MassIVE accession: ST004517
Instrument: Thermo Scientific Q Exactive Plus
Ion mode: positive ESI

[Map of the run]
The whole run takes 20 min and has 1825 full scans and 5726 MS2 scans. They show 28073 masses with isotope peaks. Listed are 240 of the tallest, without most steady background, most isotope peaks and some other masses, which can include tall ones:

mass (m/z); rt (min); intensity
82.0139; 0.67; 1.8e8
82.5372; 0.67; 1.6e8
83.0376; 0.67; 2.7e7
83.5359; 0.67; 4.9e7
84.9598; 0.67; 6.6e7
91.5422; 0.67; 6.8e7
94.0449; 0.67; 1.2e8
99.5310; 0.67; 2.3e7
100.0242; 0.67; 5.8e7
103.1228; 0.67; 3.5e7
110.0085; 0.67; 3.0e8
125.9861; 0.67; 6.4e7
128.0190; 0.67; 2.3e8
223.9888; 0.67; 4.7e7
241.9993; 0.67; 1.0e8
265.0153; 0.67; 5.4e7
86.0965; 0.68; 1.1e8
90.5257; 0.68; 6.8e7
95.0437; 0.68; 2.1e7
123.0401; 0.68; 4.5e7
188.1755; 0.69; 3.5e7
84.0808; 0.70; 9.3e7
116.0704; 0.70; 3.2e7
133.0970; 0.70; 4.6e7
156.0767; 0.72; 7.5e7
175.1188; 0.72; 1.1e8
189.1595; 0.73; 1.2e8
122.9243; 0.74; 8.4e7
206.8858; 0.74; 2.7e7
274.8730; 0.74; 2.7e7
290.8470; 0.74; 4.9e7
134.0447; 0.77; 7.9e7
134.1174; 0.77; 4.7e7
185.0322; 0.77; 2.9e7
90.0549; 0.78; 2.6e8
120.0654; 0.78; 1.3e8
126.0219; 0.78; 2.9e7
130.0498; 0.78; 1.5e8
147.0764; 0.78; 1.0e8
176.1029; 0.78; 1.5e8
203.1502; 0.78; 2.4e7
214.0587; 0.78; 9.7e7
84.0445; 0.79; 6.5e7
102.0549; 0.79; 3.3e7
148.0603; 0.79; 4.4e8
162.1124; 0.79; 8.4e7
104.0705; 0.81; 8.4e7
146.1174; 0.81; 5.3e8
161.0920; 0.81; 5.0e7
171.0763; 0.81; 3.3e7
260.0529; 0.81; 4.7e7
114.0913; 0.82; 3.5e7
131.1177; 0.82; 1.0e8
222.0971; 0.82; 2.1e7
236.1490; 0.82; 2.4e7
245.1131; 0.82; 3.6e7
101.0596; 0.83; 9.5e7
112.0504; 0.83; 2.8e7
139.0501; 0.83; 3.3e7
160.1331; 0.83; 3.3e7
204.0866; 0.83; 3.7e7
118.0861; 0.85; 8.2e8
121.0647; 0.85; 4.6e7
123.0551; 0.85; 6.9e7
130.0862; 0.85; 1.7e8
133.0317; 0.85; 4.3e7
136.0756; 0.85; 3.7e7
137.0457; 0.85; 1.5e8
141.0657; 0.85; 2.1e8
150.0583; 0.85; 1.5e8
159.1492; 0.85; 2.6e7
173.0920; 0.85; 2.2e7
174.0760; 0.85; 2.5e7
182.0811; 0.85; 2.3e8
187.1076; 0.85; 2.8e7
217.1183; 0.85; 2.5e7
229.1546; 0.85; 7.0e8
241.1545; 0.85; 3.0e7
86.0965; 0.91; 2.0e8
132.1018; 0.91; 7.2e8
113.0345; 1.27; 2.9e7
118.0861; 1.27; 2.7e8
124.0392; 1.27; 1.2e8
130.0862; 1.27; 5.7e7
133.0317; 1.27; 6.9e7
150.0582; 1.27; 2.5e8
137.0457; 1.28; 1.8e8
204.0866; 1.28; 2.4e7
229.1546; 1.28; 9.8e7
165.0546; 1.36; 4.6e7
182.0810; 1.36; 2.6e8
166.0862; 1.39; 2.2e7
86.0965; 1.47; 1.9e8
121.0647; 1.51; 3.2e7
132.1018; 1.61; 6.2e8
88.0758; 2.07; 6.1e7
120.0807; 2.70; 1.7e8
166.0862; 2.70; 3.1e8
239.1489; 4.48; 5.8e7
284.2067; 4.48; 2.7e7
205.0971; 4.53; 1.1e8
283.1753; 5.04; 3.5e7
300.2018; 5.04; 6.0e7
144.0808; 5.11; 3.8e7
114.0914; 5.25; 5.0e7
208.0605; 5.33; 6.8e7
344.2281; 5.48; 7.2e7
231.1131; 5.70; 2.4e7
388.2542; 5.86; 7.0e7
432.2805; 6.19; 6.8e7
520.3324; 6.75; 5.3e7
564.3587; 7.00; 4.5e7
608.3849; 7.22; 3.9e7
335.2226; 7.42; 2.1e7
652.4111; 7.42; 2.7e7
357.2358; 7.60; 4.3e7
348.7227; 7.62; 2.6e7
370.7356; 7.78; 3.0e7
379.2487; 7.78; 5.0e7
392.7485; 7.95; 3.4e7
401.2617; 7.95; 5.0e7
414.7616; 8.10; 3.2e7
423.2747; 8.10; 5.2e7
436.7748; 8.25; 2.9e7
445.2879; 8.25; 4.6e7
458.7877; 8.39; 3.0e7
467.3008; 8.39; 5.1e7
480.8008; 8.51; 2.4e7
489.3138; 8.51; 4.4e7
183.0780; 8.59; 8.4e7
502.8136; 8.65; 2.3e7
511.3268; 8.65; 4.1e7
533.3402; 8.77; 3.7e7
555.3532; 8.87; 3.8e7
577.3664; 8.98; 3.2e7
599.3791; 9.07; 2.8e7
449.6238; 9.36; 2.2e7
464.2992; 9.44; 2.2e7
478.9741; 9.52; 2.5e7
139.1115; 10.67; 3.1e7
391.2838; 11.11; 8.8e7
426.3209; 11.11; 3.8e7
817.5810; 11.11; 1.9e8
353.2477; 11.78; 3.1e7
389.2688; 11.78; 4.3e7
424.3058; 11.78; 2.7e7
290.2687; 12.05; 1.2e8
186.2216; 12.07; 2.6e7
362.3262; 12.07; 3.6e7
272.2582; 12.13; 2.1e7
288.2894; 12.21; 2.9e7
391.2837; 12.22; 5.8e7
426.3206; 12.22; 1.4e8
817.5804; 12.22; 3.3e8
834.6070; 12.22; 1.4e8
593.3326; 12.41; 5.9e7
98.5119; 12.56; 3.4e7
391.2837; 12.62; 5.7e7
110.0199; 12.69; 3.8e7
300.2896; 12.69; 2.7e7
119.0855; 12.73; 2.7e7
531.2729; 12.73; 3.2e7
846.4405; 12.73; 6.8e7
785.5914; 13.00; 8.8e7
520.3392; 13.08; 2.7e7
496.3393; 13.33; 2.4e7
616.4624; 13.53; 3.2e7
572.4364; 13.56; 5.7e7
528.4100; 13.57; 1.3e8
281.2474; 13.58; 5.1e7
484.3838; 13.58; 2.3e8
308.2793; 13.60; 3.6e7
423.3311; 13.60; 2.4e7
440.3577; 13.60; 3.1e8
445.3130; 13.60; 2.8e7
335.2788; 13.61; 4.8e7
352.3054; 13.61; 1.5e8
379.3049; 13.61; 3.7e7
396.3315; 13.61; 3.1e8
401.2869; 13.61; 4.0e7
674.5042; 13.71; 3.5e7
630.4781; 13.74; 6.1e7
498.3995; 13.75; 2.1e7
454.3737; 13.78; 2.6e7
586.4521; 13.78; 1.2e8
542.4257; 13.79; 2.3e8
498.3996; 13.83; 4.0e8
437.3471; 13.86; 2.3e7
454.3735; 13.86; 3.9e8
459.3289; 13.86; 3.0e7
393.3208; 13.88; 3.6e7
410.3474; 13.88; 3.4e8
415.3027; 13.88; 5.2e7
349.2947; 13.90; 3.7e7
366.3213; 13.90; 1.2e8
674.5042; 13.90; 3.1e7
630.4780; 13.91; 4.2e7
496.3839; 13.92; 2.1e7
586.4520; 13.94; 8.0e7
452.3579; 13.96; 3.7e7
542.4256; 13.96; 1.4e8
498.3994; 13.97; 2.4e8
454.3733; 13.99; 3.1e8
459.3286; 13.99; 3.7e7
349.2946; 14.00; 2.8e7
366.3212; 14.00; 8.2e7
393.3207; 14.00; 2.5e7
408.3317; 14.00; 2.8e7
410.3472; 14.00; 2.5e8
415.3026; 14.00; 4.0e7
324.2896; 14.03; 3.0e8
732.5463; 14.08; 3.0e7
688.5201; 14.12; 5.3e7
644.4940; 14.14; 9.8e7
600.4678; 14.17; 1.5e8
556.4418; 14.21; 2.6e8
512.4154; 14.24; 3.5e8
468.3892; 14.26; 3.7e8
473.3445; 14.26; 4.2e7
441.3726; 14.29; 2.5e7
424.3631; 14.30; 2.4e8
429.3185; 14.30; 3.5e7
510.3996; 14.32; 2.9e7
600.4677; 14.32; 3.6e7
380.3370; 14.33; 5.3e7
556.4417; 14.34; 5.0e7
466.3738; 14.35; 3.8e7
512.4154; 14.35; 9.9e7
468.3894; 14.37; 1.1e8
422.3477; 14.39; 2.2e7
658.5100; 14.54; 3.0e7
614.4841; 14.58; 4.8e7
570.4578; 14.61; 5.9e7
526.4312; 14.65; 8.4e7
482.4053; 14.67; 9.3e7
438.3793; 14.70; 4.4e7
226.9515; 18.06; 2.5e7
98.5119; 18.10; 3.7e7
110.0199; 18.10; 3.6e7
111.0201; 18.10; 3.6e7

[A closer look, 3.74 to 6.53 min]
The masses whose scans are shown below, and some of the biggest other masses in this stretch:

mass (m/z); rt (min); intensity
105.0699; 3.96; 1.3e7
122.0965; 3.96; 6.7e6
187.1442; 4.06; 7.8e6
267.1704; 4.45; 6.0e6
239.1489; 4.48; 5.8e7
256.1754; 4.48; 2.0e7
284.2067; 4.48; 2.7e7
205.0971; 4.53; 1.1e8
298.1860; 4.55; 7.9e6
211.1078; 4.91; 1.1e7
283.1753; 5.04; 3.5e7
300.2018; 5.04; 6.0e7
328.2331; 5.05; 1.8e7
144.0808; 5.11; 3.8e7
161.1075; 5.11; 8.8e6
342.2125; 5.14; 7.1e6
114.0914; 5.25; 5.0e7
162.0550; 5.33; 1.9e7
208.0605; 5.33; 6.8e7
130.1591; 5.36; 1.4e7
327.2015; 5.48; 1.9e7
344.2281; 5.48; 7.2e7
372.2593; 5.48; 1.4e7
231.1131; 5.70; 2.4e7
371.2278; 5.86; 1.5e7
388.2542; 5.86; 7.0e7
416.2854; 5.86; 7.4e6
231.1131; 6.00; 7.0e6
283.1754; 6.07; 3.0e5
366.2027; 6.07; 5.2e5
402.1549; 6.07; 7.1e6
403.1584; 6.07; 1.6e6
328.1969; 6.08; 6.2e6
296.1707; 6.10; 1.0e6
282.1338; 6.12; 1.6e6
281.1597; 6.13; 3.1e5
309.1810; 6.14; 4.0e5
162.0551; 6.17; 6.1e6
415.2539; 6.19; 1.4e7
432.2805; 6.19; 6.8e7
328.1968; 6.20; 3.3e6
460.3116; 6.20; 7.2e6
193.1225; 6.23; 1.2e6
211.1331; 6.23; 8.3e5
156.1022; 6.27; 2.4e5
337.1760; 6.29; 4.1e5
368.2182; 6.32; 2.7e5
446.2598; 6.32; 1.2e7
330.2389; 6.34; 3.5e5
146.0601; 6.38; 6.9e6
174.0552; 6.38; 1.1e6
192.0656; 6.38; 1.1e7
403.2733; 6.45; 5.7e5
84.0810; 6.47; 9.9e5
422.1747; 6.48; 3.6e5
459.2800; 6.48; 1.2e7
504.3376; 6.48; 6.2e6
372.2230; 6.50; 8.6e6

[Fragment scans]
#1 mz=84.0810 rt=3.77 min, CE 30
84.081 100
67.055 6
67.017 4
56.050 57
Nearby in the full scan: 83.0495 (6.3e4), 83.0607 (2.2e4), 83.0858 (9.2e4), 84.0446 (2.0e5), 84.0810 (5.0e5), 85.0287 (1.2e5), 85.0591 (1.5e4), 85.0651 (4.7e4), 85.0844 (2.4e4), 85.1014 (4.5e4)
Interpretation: Likely formula C5H9N ([M+H]+, ion C5H10N+). Estimated probability 0.86.
Assigned peaks:
  84.081 C5H10N+ precursor
  67.055 C5H7+ (loss of NH3)
  56.050 C3H6N+ (loss of C2H4)
Possible structures (probability):
  Pentanenitrile, CCCCC#N as [M+H]+: 8%
  Prolinol, OCC1CCCN1 as [M+H-H2O]+: 3%
  not listed: 89%

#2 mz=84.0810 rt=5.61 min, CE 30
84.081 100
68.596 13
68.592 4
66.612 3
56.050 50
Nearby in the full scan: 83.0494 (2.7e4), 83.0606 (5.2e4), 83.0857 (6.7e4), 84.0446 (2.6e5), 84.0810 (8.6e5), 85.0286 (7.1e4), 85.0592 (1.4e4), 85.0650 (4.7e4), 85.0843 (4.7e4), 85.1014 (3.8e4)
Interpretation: The ion is C5H10N+. This scan alone may not settle the call. Estimated probability 0.98.
Assigned peaks:
  84.081 C5H10N+ precursor
  56.050 C3H6N+ (loss of C2H4)
Possible structures for C5H11NO [M+H-H2O]+ (probability):
  Prolinol, OCC1CCCN1: 16%
  not listed: 84%

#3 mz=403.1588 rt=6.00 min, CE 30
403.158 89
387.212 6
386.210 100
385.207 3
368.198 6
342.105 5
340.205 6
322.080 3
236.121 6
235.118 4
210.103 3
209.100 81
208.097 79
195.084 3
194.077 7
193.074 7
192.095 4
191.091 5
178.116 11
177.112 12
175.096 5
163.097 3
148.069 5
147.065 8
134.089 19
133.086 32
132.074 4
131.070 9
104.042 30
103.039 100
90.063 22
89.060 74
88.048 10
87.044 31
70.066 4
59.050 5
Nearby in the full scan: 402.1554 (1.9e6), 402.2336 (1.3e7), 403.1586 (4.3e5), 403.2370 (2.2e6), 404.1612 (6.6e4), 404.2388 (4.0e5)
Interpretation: Tentative composition C21H24NO7+. What was isolated is the M+1 isotope of that ion. Estimated probability 0.62. The spectrum may be mixed.

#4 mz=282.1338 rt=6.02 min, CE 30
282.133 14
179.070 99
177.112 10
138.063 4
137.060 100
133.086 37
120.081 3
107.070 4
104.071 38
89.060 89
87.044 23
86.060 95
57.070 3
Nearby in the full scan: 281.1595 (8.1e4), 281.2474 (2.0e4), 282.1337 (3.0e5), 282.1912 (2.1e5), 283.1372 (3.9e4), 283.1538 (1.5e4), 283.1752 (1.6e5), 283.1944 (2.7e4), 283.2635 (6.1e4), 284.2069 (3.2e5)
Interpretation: The ion is C14H20NO5+. Estimated probability 1.00.
Assigned peaks:
  282.133 C14H20NO5+ precursor
  179.070 C10H11O3+ (loss of C4H9NO2)
  177.112 C8H17O4+ (loss of C6H3NO)
  137.060 C8H9O2+ (loss of C6H11NO3)
  104.071 C4H10NO2+ (loss of C10H10O3)
  89.060 C4H9O2+ (loss of C10H11NO3)
  87.044 C4H7O2+ (loss of C10H13NO3)
  86.060 C4H8NO+ (loss of C10H12O4)

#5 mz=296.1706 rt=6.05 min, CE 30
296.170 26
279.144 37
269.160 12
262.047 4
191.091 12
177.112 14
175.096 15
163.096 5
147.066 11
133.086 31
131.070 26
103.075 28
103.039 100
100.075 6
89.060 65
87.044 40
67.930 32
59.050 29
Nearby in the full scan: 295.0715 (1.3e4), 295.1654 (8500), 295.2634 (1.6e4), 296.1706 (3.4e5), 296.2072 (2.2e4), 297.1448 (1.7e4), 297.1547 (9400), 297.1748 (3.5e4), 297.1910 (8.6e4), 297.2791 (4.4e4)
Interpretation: The ion is C12H26NO7+. Estimated probability 0.91.
Assigned peaks:
  296.170 C12H26NO7+ precursor
  279.144 C12H23O7+ (loss of NH3)
  269.160 C11H25O7+ (loss of HCN)
  191.091 C8H15O5+ (loss of C4H11NO2)
  177.112 C8H17O4+ (loss of C4H9NO3)
  175.096 C8H15O4+ (loss of C4H11NO3)
  163.096 C7H15O4+ (loss of C5H11NO3)
  147.066 C6H11O4+ (loss of C6H15NO3)
  131.070 C6H11O3+ (loss of C6H15NO4)
  103.075 C5H11O2+ (loss of C7H15NO5)
  103.039 C4H7O3+ (loss of C8H19NO4)
  89.060 C4H9O2+
  87.044 C4H7O2+
  59.050 C3H7O+

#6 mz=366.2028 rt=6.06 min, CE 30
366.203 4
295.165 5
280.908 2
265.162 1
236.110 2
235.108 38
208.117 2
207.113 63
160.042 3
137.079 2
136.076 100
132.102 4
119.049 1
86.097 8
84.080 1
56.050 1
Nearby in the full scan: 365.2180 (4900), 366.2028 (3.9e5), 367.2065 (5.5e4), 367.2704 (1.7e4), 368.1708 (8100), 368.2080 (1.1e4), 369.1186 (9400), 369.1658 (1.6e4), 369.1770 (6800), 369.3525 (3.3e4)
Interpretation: Tentatively Ala-Tyr-Leu, CC(C)CC(NC(=O)C(Cc1ccc(O)cc1)NC(=O)C(C)N)C(=O)O or a related isomer (C18H27N3O5, [M+H]+). Estimated probability 0.52.
Assigned peaks:
  366.203 C18H28N3O5+ precursor
  295.165 C15H23N2O4+ (loss of C3H5NO)
  235.108 C12H15N2O3+ (loss of C6H13NO2)
  207.113 C11H15N2O2+ (loss of C7H13NO3)
  136.076 C8H10NO+
  132.102 C6H14NO2+
  86.097 C5H12N+

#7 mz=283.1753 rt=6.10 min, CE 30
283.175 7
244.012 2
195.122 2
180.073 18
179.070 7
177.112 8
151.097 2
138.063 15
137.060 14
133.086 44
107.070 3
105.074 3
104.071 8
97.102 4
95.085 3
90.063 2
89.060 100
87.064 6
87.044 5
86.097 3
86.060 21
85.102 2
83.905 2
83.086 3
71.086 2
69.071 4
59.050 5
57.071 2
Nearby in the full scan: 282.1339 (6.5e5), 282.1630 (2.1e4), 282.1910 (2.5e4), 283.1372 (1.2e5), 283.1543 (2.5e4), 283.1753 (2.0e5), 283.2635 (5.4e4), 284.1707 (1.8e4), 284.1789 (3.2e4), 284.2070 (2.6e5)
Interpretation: [M+H]+ of C12H26O7; best candidate, uncertain: Hexaethylene glycol, OCCOCCOCCOCCOCCOCCO. Estimated probability 0.56. The spectrum may be mixed.
Assigned peaks:
  283.175 C12H27O7+ precursor
  177.112 C8H17O4+ (loss of C4H10O3)
  137.060 C8H9O2+
  97.102 C7H13+
  89.060 C4H9O2+ (loss of C8H18O5)
  87.044 C4H7O2+
  69.071 C5H9+
  59.050 C3H7O+
Possible structures for C12H26O7 [M+H]+ (probability):
  Hexaethylene glycol, OCCOCCOCCOCCOCCOCCO: 56%
  not listed: 44%

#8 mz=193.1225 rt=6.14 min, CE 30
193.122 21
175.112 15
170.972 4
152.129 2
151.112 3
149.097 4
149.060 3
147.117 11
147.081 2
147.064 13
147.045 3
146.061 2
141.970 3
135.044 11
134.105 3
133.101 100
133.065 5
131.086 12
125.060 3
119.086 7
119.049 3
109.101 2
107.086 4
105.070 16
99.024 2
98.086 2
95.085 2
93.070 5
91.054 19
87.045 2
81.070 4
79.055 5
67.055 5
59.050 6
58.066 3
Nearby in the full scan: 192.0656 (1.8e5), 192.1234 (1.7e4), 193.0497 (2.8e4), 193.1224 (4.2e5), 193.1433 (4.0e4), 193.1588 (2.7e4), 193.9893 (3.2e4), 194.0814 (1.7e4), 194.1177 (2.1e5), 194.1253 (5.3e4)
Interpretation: The ion is C12H17O2+. Estimated probability 1.00.
Assigned peaks:
  193.122 C12H17O2+ precursor
  175.112 C12H15O+ (loss of H2O)
  147.117 C11H15+ (loss of CH2O2)
  135.044 C8H7O2+ (loss of C4H10)
  133.065 C9H9O+ (loss of C3H8O)
  131.086 C10H11+ (loss of C2H6O2)
  119.086 C9H11+ (loss of C3H6O2)
  105.070 C8H9+ (loss of C4H8O2)
  93.070 C7H9+ (loss of C5H8O2)
  91.054 C7H7+ (loss of C5H10O2)
  81.070 C6H9+ (loss of C6H8O2)
  79.055 C6H7+ (loss of C6H10O2)
  67.055 C5H7+ (loss of C7H10O2)
  59.050 C3H7O+ (loss of C9H10O)

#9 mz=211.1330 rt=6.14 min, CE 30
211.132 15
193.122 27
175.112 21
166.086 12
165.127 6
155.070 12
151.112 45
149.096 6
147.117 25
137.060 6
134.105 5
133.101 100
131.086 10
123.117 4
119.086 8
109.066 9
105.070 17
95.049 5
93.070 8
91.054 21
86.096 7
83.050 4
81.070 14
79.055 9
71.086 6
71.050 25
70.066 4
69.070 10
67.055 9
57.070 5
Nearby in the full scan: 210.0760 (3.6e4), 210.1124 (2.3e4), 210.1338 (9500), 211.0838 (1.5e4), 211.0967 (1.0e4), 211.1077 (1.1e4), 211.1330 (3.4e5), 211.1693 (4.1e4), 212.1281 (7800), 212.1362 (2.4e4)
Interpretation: Level 2: Jasmonic acid | C12H18O3 | [M+H]+ | CCC=CCC1C(=O)CCC1CC(=O)O.
Assigned peaks:
  211.132 C12H19O3+ precursor
  193.122 C12H17O2+ (loss of H2O)
  175.112 C12H15O+ (loss of 2 H2O)
  165.127 C11H17O+ (loss of CH2O2)
  155.070 C8H11O3+ (loss of C4H8)
  151.112 C10H15O+ (loss of C2H4O2)
  149.096 C10H13O+ (loss of C2H6O2)
  147.117 C11H15+ (loss of CH2O2 + H2O)
  137.060 C8H9O2+ (loss of C4H10O)
  131.086 C10H11+
  123.117 C9H15+ (loss of C3H4O3)
  119.086 C9H11+ (loss of C3H8O3)
  109.066 C7H9O+ (loss of C5H10O2)
  105.070 C8H9+ (loss of C4H10O3)
  95.049 C6H7O+ (loss of C6H12O2)
  93.070 C7H9+ (loss of C5H10O3)
  91.054 C7H7+ (loss of C5H12O3)
  83.050 C5H7O+ (loss of C7H12O2)
  81.070 C6H9+ (loss of C6H10O3)
  79.055 C6H7+ (loss of C6H12O3)
  71.050 C4H7O+ (loss of C8H12O2)
  69.070 C5H9+ (loss of C7H10O3)
  67.055 C5H7+ (loss of C7H12O3)
  57.070 C4H9+ (loss of C8H10O3)

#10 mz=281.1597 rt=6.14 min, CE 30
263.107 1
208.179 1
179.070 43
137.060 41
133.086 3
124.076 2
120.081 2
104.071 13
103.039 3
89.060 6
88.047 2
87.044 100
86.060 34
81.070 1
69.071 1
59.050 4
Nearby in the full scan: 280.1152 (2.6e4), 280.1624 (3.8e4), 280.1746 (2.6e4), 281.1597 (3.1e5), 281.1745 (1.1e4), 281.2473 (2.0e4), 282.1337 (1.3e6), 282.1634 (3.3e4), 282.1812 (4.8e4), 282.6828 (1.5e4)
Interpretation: Likely formula C12H24O7 ([M+H]+, ion C12H25O7+). Estimated probability 0.86.
Assigned peaks:
  179.070 C10H11O3+
  137.060 C8H9O2+
  89.060 C4H9O2+ (loss of C8H16O5)
  87.044 C4H7O2+ (loss of C8H18O5)
  59.050 C3H7O+
Possible structures for C12H24O7 [M+H]+ (probability):
  O=CCOCCOCCOCCOCCOCCO: 4%
  1,4,7,10,13,16-hexaoxacyclooctadecan-2-ol, OC1COCCOCCOCCOCCOCCO1: 4%
  CC(=O)OCCOCCOCCOCCOCCO (in silico): 4%
  not listed: 88%

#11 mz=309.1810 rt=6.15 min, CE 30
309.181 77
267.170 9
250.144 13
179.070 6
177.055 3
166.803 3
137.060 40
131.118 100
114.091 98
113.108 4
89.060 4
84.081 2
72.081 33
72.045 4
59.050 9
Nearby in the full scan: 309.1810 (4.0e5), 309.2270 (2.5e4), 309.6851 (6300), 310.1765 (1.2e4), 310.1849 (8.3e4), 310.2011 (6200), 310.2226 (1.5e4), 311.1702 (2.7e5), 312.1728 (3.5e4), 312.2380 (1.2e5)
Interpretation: Likely formula C16H24N2O4 ([M+H]+, ion C16H25N2O4+). Estimated probability 0.99.
Assigned peaks:
  309.181 C16H25N2O4+ precursor
  267.170 C14H23N2O3+ (loss of C2H2O)
  250.144 C14H20NO3+ (loss of C2H5NO)
  179.070 C10H11O3+ (loss of C6H14N2O)
  137.060 C8H9O2+ (loss of C8H16N2O2)
  131.118 C6H15N2O+ (loss of C10H10O3)
  114.091 C6H12NO+ (loss of C10H13NO3)
  113.108 C6H13N2+ (loss of C10H12O4)
  72.081 C4H10N+
  59.050 C3H7O+
Possible structures for C16H24N2O4 [M+H]+ (probability):
  COc1cc(CCC(=O)NCCCCNC(C)=O)ccc1O (in silico): 22%
  not listed: 78%

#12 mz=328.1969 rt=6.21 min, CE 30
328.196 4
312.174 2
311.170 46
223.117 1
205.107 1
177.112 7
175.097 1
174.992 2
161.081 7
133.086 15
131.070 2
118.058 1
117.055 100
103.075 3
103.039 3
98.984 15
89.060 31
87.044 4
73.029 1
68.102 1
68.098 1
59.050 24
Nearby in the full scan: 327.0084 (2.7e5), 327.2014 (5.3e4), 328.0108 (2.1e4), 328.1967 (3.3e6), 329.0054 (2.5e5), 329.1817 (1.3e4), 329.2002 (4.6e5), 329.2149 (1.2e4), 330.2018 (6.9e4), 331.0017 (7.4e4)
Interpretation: Likely formula C13H26O8 ([M+NH4]+, ion C13H30NO8+). Estimated probability 0.99.
Assigned peaks:
  328.196 C13H30NO8+ precursor
  311.170 C13H27O8+ (loss of NH3)
  177.112 C8H17O4+ (loss of C5H13NO4)
  161.081 C7H13O4+
  117.055 C5H9O3+
  89.060 C4H9O2+
  59.050 C3H7O+
Possible structures for C13H26O8 [M+NH4]+ (probability):
  O=COCCOCCOCCOCCOCCOCCO: 45%
  COC(=O)COCCOCCOCCOCCOCCO: 11%
  not listed: 44%

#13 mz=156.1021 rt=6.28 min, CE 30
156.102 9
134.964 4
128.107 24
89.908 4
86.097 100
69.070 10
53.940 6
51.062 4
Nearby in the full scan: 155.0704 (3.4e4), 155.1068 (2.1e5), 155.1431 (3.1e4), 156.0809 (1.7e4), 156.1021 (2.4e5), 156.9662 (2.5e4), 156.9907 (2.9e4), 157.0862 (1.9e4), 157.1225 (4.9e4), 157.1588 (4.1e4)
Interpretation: The ion is C8H14NO2+. Estimated probability 1.00.
Assigned peaks:
  156.102 C8H14NO2+ precursor
  128.107 C7H14NO+ (loss of CO)
  86.097 C5H12N+ (loss of C3H2O2)
  69.070 C5H9+ (loss of C3H5NO2)
Possible structures for C8H13NO2 [M+H]+ (probability):
  4-butyl-2-methyl-4H-1,3-oxazol-5-one, CCCCC1N=C(C)OC1=O: 6%
  2-methyl-4-(2-methylpropyl)-4H-1,3-oxazol-5-one, CC1=NC(CC(C)C)C(=O)O1: 4%
  not listed: 90%

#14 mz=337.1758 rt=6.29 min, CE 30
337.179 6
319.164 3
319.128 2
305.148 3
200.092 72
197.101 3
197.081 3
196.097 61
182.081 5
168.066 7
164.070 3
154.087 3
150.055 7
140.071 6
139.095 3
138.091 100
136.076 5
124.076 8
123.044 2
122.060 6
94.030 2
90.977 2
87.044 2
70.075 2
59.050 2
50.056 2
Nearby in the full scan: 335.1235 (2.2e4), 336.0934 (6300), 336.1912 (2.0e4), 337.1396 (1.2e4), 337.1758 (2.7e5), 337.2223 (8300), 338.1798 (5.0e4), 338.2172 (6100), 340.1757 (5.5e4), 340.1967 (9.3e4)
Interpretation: Formula C17H24N2O5 ([M+H]+), rings plus double bonds: 7. No structure assigned.
Assigned peaks:
  337.179 C17H25N2O5+ precursor
  200.092 C9H14NO4+ (loss of C8H11NO)
  196.097 C10H14NO3+ (loss of C7H11NO2)
  182.081 C9H12NO3+ (loss of C8H13NO2)
  168.066 C8H10NO3+ (loss of C9H15NO2)
  150.055 C8H8NO2+ (loss of C9H17NO3)
  140.071 C7H10NO2+ (loss of C10H15NO3)
  138.091 C8H12NO+ (loss of C9H13NO4)
  136.076 C8H10NO+
  124.076 C7H10NO+
  122.060 C7H8NO+

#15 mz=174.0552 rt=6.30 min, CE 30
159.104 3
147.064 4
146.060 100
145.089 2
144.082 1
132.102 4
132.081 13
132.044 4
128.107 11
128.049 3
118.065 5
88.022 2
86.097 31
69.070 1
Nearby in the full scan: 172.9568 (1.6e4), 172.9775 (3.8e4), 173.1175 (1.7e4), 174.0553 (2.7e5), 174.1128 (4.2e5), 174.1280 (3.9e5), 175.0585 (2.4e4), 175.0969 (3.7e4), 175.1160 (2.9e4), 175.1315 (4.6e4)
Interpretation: The ion is C10H8NO2+. Estimated probability 0.99.
Assigned peaks:
  146.060 C9H8NO+ (loss of CO)
  118.065 C8H8N+ (loss of C2O2)
Possible structures (probability):
  N-Phenylmaleimide, O=C1C=CC(=O)N1c1ccccc1 as [M+H]+: 9%
  (2-oxo-2,3-dihydro-1H-indol-3-yl)acetic acid, O=C(O)CC1C(O)=Nc2ccccc21 as [M+H-H2O]+: 6%
  not listed: 85%

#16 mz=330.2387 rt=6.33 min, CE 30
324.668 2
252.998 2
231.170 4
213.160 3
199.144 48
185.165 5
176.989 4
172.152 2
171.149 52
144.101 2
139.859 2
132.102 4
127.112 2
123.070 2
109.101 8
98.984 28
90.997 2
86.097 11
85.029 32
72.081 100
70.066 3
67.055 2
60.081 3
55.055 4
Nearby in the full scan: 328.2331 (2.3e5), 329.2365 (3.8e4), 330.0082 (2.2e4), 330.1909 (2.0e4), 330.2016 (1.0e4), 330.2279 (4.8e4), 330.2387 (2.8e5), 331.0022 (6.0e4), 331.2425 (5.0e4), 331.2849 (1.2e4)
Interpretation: Likely formula C16H31N3O4 ([M+H]+, ion C16H32N3O4+). Estimated probability 0.97.
Assigned peaks:
  199.144 C10H19N2O2+ (loss of C6H13NO2)
  185.165 C10H21N2O+ (loss of C6H11NO3)
  171.149 C9H19N2O+ (loss of C7H13NO3)
  132.102 C6H14NO2+ (loss of C10H18N2O2)
  109.101 C8H13+
  86.097 C5H12N+
  85.029 C4H5O2+
  72.081 C4H10N+
Possible structures for C16H31N3O4 [M+H]+ (probability):
  Val-Val-Leu, CC(C)CC(NC(=O)C(NC(=O)C(N)C(C)C)C(C)C)C(=O)O: 9%
  Val-Val-Ile, CCC(C)C(NC(=O)C(NC(=O)C(N)C(C)C)C(C)C)C(=O)O: 8%
  not listed: 83%

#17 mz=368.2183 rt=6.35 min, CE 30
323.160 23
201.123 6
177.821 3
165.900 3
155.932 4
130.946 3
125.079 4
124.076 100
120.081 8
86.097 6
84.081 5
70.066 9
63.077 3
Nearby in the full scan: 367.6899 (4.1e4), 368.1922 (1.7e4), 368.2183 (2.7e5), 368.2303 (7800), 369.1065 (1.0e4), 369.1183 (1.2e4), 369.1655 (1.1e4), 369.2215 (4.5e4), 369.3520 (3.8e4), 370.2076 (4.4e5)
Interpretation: The ion is C18H30N3O5+. Another ion of the same compound would help confirm this. Estimated probability 0.91.
Assigned peaks:
  323.160 C16H23N2O5+ (loss of C2H7N)
  201.123 C9H17N2O3+ (loss of C9H13NO2)
  124.076 C7H10NO+
  120.081 C8H10N+
  86.097 C5H12N+
  84.081 C5H10N+
  70.066 C4H8N+

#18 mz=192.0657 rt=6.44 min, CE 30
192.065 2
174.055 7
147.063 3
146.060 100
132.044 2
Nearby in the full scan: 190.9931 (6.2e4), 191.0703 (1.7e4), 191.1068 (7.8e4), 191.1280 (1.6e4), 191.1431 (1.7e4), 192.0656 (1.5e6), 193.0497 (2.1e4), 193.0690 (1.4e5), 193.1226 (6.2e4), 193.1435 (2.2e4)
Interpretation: [M+H]+ of C10H9NO3, probably (2-oxo-2,3-dihydro-1H-indol-3-yl)acetic acid, O=C(O)CC1C(O)=Nc2ccccc21. Estimated probability 0.78.
Assigned peaks:
  192.065 C10H10NO3+ precursor
  174.055 C10H8NO2+ (loss of H2O)
  146.060 C9H8NO+ (loss of CH2O2)
Possible structures for C10H9NO3 [M+H]+ (probability):
  (2-oxo-2,3-dihydro-1H-indol-3-yl)acetic acid, O=C(O)CC1C(O)=Nc2ccccc21: 78%
  4-hydroxy-1,2-dihydroquinoline-2-carboxylic acid, O=C(O)C1C=C(O)c2ccccc2N1: 3%
  not listed: 19%

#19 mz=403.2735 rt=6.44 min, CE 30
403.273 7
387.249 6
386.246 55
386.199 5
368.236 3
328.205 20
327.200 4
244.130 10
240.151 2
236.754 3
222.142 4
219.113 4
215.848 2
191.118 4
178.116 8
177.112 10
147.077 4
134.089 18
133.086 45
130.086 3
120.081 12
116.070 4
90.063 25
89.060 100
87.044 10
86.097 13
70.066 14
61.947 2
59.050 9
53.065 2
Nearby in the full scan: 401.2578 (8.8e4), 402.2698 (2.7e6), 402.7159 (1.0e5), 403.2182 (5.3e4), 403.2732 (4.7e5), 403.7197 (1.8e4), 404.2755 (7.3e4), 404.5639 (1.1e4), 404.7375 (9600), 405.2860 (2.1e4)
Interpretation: Likely formula C17H36O9 ([M+NH4]+, ion C17H40NO9+). Estimated probability 0.92. Likely class: Organooxygen compounds. What was isolated is the M+1 isotope of that ion.

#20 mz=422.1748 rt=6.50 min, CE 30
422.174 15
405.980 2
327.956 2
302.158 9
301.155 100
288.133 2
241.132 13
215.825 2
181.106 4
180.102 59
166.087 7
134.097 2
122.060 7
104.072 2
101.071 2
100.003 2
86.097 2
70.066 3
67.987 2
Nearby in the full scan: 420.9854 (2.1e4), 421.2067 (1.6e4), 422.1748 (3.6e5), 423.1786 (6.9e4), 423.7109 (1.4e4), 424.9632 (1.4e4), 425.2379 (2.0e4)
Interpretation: Tentative composition C20H28N3O5S+. Estimated probability 0.62.
Assigned peaks:
  422.174 C20H28N3O5S+ precursor
  301.155 C17H21N2O3+ (loss of C3H7NO2S)
  180.102 C10H14NO2+
  166.087 C9H12NO2+
  122.060 C7H8NO+

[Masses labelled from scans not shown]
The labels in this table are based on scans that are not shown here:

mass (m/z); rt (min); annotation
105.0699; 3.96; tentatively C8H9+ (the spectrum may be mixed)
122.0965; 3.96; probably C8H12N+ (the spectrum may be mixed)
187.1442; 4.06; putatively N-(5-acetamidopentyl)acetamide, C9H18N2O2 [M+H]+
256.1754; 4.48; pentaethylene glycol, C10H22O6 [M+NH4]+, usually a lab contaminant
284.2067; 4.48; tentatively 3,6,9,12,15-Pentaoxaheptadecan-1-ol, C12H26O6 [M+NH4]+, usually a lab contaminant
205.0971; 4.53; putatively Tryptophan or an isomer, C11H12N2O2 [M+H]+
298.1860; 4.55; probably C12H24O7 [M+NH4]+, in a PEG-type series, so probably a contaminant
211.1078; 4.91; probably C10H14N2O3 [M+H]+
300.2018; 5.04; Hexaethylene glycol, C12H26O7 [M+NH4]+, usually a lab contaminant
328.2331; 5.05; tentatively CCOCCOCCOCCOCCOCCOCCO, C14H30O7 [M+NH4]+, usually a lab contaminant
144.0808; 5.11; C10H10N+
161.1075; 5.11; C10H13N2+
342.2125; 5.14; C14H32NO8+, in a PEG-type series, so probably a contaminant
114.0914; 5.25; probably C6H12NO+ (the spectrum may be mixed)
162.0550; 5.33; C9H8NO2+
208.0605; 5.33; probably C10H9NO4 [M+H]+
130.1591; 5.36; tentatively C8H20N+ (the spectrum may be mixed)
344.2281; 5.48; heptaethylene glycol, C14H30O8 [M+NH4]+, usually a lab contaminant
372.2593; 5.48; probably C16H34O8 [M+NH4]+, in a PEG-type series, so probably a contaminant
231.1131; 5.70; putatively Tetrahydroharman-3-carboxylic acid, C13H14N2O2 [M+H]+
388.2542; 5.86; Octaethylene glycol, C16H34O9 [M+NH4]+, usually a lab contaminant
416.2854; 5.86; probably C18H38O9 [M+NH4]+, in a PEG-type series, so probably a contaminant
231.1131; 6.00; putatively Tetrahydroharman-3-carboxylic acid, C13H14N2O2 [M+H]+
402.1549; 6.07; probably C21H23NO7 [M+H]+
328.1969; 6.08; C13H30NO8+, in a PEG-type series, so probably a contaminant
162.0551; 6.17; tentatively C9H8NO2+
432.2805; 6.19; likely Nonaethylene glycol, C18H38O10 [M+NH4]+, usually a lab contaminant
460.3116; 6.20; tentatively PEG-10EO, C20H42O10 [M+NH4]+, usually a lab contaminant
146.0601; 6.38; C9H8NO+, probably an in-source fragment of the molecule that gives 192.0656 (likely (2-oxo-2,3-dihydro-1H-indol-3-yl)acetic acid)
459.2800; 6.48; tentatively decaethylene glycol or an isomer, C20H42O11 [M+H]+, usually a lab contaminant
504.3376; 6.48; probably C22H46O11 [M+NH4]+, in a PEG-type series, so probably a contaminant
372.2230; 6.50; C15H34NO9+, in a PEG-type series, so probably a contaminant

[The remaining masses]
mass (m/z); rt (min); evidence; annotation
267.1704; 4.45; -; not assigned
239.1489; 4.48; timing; probably [M+H]+ of the molecule that gives 256.1754 (pentaethylene glycol), usually a lab contaminant
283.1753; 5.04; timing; probably [M+H]+ of the molecule that gives 300.2018 (Hexaethylene glycol), usually a lab contaminant
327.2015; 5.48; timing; probably [M+H]+ of the molecule that gives 344.2281 (heptaethylene glycol), usually a lab contaminant
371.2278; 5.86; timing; probably [M+H]+ of the molecule that gives 388.2542 (Octaethylene glycol), usually a lab contaminant
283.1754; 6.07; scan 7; tentatively Hexaethylene glycol, C12H26O7 [M+H]+ (the spectrum may be mixed), usually a lab contaminant
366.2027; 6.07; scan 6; tentatively Ala-Tyr-Leu or an isomer, C18H27N3O5 [M+H]+
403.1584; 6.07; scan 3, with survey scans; probably an isotope peak of 402.1549
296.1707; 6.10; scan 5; C12H26NO7+
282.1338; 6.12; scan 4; C14H20NO5+
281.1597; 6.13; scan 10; probably C12H24O7 [M+H]+
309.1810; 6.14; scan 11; probably C16H24N2O4 [M+H]+
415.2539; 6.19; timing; probably [M+H]+ of the molecule that gives 432.2805 (likely Nonaethylene glycol), usually a lab contaminant
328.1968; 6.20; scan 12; probably C13H26O8 [M+NH4]+, in a PEG-type series, so probably a contaminant
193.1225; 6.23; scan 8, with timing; probably [M+H-H2O]+ of the molecule that gives 211.1331 (putatively Jasmonic acid)
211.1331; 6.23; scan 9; putatively Jasmonic acid, C12H18O3 [M+H]+
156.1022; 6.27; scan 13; C8H14NO2+
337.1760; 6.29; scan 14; probably C17H24N2O5 [M+H]+
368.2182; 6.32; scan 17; probably C18H30N3O5+
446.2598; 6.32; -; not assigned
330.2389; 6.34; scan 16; probably C16H31N3O4 [M+H]+
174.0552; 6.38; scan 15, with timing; probably [M+H-H2O]+ of the molecule that gives 192.0656 (likely (2-oxo-2,3-dihydro-1H-indol-3-yl)acetic acid)
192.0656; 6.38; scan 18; likely (2-oxo-2,3-dihydro-1H-indol-3-yl)acetic acid, C10H9NO3 [M+H]+
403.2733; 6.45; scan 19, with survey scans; probably an isotope peak of 402.2699
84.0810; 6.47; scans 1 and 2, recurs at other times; probably C5H9N [M+H]+ (perhaps background, or a peak's tail)
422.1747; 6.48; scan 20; tentatively C20H28N3O5S+

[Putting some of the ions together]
- At 4.48 min, 2 masses probably come from one molecule, pentaethylene glycol (C10H22O6), usually a lab contaminant: 256.1754 [M+NH4]+ and 239.1489 [M+H]+.
- At 5.04 min, 2 masses probably come from one molecule, Hexaethylene glycol (C12H26O7), usually a lab contaminant: 300.2018 [M+NH4]+ and 283.1753 [M+H]+.
- At 5.48 min, 2 masses probably come from one molecule, heptaethylene glycol (C14H30O8), usually a lab contaminant: 344.2281 [M+NH4]+ and 327.2015 [M+H]+.
- At 5.86 min, 2 masses probably come from one molecule, Octaethylene glycol (C16H34O9), usually a lab contaminant: 388.2542 [M+NH4]+ and 371.2278 [M+H]+.
- At 6.19 min, 2 masses probably come from one molecule, likely Nonaethylene glycol (C18H38O10), usually a lab contaminant: 432.2805 [M+NH4]+ and 415.2539 [M+H]+.
- At 6.23 min, 2 masses probably come from one molecule, putatively Jasmonic acid (C12H18O3): 211.1331 [M+H]+ and 193.1225 [M+H-H2O]+.
- At 6.38 min, 3 masses probably come from one molecule, likely (2-oxo-2,3-dihydro-1H-indol-3-yl)acetic acid (C10H9NO3): 192.0656 [M+H]+, 174.0552 [M+H-H2O]+ and 146.0601 fragment.